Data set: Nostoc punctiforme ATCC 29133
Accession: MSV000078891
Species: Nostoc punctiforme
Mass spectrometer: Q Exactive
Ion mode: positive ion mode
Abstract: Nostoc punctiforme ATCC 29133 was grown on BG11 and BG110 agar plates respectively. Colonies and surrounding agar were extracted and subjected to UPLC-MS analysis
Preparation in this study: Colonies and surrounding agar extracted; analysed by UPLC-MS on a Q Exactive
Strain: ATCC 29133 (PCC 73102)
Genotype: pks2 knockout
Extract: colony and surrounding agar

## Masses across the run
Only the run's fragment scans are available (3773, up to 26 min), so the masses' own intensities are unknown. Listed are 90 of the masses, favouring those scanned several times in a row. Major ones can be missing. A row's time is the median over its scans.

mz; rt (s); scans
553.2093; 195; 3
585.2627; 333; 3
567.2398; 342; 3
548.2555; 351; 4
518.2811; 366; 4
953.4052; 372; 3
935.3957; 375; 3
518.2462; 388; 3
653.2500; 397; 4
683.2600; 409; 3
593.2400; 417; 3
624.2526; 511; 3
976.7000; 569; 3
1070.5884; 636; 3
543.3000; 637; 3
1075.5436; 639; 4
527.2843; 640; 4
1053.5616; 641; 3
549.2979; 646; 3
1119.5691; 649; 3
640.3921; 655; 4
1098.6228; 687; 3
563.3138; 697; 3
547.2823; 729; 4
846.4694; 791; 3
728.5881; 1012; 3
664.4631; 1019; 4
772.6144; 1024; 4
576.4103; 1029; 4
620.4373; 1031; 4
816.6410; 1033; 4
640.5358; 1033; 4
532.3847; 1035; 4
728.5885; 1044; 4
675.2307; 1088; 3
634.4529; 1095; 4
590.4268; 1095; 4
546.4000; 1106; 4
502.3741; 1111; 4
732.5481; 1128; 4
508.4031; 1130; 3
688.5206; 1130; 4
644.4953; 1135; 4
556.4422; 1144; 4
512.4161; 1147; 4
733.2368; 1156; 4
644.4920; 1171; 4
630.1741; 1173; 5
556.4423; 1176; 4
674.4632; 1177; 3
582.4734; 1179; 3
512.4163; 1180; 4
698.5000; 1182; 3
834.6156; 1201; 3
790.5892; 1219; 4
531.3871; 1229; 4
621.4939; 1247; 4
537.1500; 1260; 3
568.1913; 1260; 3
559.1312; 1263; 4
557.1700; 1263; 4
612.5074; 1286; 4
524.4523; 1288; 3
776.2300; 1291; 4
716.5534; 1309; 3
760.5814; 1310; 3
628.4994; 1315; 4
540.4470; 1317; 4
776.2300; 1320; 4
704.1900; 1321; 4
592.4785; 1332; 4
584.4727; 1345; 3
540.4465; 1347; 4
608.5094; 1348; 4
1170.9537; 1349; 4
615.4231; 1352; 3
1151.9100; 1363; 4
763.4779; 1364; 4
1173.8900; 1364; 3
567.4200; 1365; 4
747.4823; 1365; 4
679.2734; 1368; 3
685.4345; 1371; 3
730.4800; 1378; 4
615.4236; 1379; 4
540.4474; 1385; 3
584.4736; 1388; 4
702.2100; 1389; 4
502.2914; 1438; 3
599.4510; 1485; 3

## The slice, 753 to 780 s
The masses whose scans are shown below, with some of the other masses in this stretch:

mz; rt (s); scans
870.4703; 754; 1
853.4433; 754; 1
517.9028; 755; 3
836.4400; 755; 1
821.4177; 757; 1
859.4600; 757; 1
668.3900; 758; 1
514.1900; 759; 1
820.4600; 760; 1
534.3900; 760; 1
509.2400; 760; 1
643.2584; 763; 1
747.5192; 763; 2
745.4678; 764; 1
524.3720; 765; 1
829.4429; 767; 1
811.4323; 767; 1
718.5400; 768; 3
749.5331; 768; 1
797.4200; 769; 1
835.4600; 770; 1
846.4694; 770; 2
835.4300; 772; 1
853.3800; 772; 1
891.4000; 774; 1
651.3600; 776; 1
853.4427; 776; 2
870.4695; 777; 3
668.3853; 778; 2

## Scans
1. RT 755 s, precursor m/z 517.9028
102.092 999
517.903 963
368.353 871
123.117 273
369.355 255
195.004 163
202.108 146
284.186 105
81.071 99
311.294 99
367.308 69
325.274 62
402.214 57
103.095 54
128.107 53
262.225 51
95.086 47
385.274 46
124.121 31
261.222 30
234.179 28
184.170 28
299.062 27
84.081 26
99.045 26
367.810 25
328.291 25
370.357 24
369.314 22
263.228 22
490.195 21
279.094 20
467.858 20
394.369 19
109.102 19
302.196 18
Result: By mass alone: 123.117 C9H15+, 81.071 C6H9+. No formula scored well. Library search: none.

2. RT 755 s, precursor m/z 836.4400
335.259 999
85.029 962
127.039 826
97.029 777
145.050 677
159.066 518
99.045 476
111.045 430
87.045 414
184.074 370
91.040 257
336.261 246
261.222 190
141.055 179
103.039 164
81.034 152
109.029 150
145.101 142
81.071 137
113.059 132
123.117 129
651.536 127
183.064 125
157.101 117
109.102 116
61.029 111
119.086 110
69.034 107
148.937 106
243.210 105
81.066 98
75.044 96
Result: By mass alone: 145.101 C11H13+, 123.117 C9H15+, 119.086 C9H11+, 109.102 C8H13+, 103.039 C4H7O3+, 91.040 C3H7O3+, 87.045 C4H7O2+, 85.029 C4H5O2+, 81.071 C6H9+, 75.044 C3H7O2+, 69.034 C4H5O+, 61.029 C2H5O2+. No formula scored well. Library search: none.

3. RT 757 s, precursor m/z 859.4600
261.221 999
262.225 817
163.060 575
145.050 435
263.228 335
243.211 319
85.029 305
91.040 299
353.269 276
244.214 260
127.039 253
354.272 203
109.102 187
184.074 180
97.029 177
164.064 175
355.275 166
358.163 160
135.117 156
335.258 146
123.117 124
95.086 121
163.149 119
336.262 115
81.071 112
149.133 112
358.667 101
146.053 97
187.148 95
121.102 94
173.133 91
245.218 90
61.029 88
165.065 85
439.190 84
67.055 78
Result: By mass alone: 173.133 C13H17+, 163.149 C12H19+, 149.133 C11H17+, 135.117 C10H15+, 123.117 C9H15+, 121.102 C9H13+, 109.102 C8H13+, 95.086 C7H11+, 91.040 C3H7O3+, 85.029 C4H5O2+, 81.071 C6H9+, 67.055 C5H7+, 61.029 C2H5O2+. No formula scored well. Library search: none.

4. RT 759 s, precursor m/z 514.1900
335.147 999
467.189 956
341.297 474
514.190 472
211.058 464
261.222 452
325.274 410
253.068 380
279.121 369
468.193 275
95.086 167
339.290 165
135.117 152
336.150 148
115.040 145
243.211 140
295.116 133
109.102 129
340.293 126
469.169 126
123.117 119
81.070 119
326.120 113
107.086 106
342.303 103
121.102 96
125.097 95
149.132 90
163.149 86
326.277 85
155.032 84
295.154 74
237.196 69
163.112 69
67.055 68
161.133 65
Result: Precursor loses CH3NO to 469.169. By mass alone: 163.149 C12H19+, 161.133 C12H17+, 135.117 C10H15+, 123.117 C9H15+, 121.102 C9H13+, 115.040 C5H7O3+, 109.102 C8H13+, 107.086 C8H11+, 95.086 C7H11+, 81.070 C6H9+, 67.055 C5H7+. No formula scored well. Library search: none.

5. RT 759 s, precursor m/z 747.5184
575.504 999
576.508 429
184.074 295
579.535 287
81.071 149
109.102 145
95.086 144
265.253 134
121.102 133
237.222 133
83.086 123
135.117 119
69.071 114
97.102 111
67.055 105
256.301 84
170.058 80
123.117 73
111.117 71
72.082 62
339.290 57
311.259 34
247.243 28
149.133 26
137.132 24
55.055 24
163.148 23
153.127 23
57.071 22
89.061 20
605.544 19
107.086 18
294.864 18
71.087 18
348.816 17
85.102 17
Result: Ion C40H76O10P+, likely [M+H]+ of C40H75O10P; structure open. Likely class: Glycerophospholipids.
Assigned peaks: m/z 67.055 C5H7+; m/z 69.071 C5H9+; m/z 81.071 C6H9+; m/z 83.086 C6H11+; m/z 95.086 C7H11+; m/z 97.102 C7H13+; m/z 109.102 C8H13+; m/z 111.117 C8H15+; m/z 121.102 C9H13+; m/z 123.117 C9H15+; m/z 135.117 C10H15+; m/z 237.222 C16H29O+; m/z 265.253 C18H33O+; m/z 339.290 C21H39O3+; m/z 575.504 C37H67O4+; m/z 579.535 C37H71O4+

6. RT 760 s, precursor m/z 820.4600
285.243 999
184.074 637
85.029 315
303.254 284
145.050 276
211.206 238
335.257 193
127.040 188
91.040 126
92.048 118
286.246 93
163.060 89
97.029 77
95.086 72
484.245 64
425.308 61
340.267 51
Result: By mass alone: 95.086 C7H11+, 91.040 C3H7O3+, 85.029 C4H5O2+. No formula scored well. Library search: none.

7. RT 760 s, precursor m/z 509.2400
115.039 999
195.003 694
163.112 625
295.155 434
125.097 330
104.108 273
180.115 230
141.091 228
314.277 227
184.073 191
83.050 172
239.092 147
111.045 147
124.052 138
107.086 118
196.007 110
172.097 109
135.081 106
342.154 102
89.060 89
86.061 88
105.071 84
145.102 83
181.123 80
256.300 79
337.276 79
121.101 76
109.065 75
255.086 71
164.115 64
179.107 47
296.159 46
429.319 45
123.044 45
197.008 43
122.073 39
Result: By mass alone: 145.102 C11H13+, 121.101 C9H13+, 115.039 C5H7O3+, 107.086 C8H11+, 105.071 C8H9+, 104.108 C5H14NO+, 89.060 C4H9O2+, 86.061 C4H8NO+. No formula scored well. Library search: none.

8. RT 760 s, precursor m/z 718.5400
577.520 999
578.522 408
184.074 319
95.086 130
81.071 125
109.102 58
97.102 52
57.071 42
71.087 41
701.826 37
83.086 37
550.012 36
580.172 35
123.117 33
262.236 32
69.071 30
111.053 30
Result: The ion is C39H77NO8P+. Likely class: Glycerophospholipids.
Assigned peaks: m/z 57.071 C4H9+; m/z 71.087 C5H11+; m/z 81.071 C6H9+; m/z 95.086 C7H11+; m/z 97.102 C7H13+; m/z 109.102 C8H13+; m/z 184.074 C5H15NO4P+; m/z 577.520 C37H69O4+

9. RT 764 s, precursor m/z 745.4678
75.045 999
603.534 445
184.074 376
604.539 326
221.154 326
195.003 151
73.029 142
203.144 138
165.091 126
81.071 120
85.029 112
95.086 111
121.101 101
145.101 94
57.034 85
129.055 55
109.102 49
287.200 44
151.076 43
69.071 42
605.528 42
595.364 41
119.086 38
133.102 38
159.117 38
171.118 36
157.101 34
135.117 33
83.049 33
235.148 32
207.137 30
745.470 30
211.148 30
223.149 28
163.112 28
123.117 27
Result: By mass alone: 121.101 C9H13+, 95.086 C7H11+, 85.029 C4H5O2+, 81.071 C6H9+, 75.045 C3H7O2+, 73.029 C3H5O2+, 57.034 C3H5O+. No formula scored well. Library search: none.

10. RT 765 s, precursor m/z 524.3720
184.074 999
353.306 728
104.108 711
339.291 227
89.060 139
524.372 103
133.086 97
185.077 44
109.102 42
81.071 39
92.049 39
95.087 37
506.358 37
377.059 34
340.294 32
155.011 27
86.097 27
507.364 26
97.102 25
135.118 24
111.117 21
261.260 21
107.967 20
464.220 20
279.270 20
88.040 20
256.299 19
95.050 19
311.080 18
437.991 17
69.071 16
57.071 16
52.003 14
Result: Fragments are those of a lysophosphatidylcholine. Mass fits LPC 18:0, C26H54NO7P, as [M+H]+. Branching and the place of the chain on the backbone are not determined.
Assigned peaks: m/z 104.108 C5H14NO+; m/z 109.102 C8H13+; m/z 184.074 C5H15NO4P+; m/z 339.291 C21H39O3+; m/z 353.306 C22H41O3+; m/z 524.372 C26H55NO7P+ precursor

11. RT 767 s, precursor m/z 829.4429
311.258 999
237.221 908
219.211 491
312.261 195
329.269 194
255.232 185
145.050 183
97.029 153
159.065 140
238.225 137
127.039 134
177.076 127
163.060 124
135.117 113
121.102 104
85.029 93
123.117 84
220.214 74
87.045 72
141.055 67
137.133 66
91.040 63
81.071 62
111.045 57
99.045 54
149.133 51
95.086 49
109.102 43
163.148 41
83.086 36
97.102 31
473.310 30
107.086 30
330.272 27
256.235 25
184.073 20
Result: By mass alone: 149.133 C11H17+, 137.133 C10H17+, 135.117 C10H15+, 123.117 C9H15+, 121.102 C9H13+, 91.040 C3H7O3+, 87.045 C4H7O2+, 85.029 C4H5O2+, 81.071 C6H9+. No formula scored well. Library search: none.

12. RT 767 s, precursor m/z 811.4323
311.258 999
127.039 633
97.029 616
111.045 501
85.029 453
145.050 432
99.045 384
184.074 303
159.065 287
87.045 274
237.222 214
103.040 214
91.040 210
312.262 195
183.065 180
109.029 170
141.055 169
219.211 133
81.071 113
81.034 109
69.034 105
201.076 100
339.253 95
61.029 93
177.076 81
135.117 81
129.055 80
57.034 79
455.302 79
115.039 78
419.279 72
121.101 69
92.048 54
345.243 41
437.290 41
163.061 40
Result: By mass alone: 135.117 C10H15+, 115.039 C5H7O3+, 103.040 C4H7O3+, 91.040 C3H7O3+, 87.045 C4H7O2+, 85.029 C4H5O2+, 81.071 C6H9+, 69.034 C4H5O+, 61.029 C2H5O2+, 57.034 C3H5O+. No formula scored well. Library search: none.

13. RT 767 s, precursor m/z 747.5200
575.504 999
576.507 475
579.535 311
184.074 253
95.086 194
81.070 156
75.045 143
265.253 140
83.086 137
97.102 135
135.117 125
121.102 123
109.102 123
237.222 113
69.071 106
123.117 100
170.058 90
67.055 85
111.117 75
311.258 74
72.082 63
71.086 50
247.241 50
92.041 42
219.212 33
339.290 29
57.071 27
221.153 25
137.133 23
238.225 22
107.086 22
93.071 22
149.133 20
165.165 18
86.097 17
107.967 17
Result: Ion C40H76O10P+, likely [M+H]+ of C40H75O10P; structure open. Likely class: Glycerophospholipids.
Assigned peaks: m/z 67.055 C5H7+; m/z 69.071 C5H9+; m/z 71.086 C5H11+; m/z 75.045 C3H7O2+; m/z 81.070 C6H9+; m/z 83.086 C6H11+; m/z 95.086 C7H11+; m/z 97.102 C7H13+; m/z 109.102 C8H13+; m/z 111.117 C8H15+; m/z 121.102 C9H13+; m/z 123.117 C9H15+; m/z 135.117 C10H15+; m/z 237.222 C16H29O+; m/z 265.253 C18H33O+; m/z 311.258 C19H35O3+; m/z 575.504 C37H67O4+; m/z 579.535 C37H71O4+

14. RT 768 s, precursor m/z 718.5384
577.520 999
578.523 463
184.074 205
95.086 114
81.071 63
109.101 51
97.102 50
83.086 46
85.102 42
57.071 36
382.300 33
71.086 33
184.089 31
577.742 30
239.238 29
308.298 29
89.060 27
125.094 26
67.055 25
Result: The ion is C39H77NO8P+. Likely class: Glycerophospholipids.
Assigned peaks: m/z 81.071 C6H9+; m/z 83.086 C6H11+; m/z 85.102 C6H13+; m/z 95.086 C7H11+; m/z 97.102 C7H13+; m/z 109.101 C8H13+; m/z 184.074 C5H15NO4P+; m/z 577.520 C37H69O4+

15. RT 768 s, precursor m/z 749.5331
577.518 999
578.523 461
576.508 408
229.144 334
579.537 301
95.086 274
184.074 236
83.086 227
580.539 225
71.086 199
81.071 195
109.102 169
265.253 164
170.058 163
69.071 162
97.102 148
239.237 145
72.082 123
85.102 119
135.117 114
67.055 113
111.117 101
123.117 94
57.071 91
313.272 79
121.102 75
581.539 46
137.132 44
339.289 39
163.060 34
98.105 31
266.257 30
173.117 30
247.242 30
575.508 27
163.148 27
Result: Best ion formula, uncertain: C40H78O10P+.
Assigned peaks: m/z 57.071 C4H9+; m/z 67.055 C5H7+; m/z 69.071 C5H9+; m/z 71.086 C5H11+; m/z 81.071 C6H9+; m/z 83.086 C6H11+; m/z 85.102 C6H13+; m/z 95.086 C7H11+; m/z 97.102 C7H13+; m/z 109.102 C8H13+; m/z 111.117 C8H15+; m/z 121.102 C9H13+; m/z 123.117 C9H15+; m/z 135.117 C10H15+; m/z 137.132 C10H17+; m/z 170.058 C8H10O4+•; m/z 229.144 C12H21O4+; m/z 239.237 C16H31O+; m/z 265.253 C18H33O+; m/z 577.518 C37H69O4+; m/z 579.537 C37H71O4+

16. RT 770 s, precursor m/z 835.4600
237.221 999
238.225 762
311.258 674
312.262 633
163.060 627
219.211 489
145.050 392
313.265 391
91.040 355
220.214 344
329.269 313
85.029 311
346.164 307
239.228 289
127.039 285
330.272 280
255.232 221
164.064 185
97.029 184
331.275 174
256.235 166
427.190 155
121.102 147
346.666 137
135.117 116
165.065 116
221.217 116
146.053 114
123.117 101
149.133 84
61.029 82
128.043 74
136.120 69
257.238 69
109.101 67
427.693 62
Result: By mass alone: 149.133 C11H17+, 135.117 C10H15+, 123.117 C9H15+, 121.102 C9H13+, 109.101 C8H13+, 91.040 C3H7O3+, 85.029 C4H5O2+, 61.029 C2H5O2+. No formula scored well. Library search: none.

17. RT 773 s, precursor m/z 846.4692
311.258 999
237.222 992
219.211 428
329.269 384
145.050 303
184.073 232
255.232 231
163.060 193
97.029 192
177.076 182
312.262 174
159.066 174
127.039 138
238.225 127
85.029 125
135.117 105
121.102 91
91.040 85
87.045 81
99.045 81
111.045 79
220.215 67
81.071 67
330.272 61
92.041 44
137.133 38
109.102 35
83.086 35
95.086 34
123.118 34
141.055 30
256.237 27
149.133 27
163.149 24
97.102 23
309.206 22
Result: By mass alone: 135.117 C10H15+, 121.102 C9H13+, 91.040 C3H7O3+, 87.045 C4H7O2+, 85.029 C4H5O2+, 81.071 C6H9+. No formula scored well. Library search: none.

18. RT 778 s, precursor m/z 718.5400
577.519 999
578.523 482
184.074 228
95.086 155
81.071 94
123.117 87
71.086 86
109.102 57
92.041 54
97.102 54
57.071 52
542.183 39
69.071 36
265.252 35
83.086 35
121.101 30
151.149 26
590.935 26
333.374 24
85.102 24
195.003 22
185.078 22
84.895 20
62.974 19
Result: The ion is C39H77NO8P+. Likely class: Glycerophospholipids.
Assigned peaks: m/z 57.071 C4H9+; m/z 71.086 C5H11+; m/z 81.071 C6H9+; m/z 95.086 C7H11+; m/z 97.102 C7H13+; m/z 109.102 C8H13+; m/z 123.117 C9H15+; m/z 184.074 C5H15NO4P+; m/z 577.519 C37H69O4+

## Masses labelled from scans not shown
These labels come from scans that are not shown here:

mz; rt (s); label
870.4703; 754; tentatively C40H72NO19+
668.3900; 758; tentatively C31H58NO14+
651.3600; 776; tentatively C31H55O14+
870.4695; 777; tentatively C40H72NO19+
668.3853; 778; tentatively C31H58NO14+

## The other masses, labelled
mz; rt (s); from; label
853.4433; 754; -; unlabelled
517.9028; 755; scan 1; unlabelled
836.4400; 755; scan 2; unlabelled
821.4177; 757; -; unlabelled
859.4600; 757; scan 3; unlabelled
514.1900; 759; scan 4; unlabelled
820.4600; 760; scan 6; unlabelled
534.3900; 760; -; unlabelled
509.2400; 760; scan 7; unlabelled
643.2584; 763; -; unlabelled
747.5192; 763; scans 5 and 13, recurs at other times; probably C40H75O10P [M+H]+ (perhaps background, or a peak's tail)
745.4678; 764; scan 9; unlabelled
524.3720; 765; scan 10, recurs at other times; LPC 18:0, C26H54NO7P [M+H]+ (perhaps background, or a peak's tail)
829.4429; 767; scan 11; unlabelled
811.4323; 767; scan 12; unlabelled
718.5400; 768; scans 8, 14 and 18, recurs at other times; C39H77NO8P+ (perhaps background, or a peak's tail)
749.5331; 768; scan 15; tentatively C40H78O10P+
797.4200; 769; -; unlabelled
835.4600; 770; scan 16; unlabelled
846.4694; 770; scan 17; unlabelled
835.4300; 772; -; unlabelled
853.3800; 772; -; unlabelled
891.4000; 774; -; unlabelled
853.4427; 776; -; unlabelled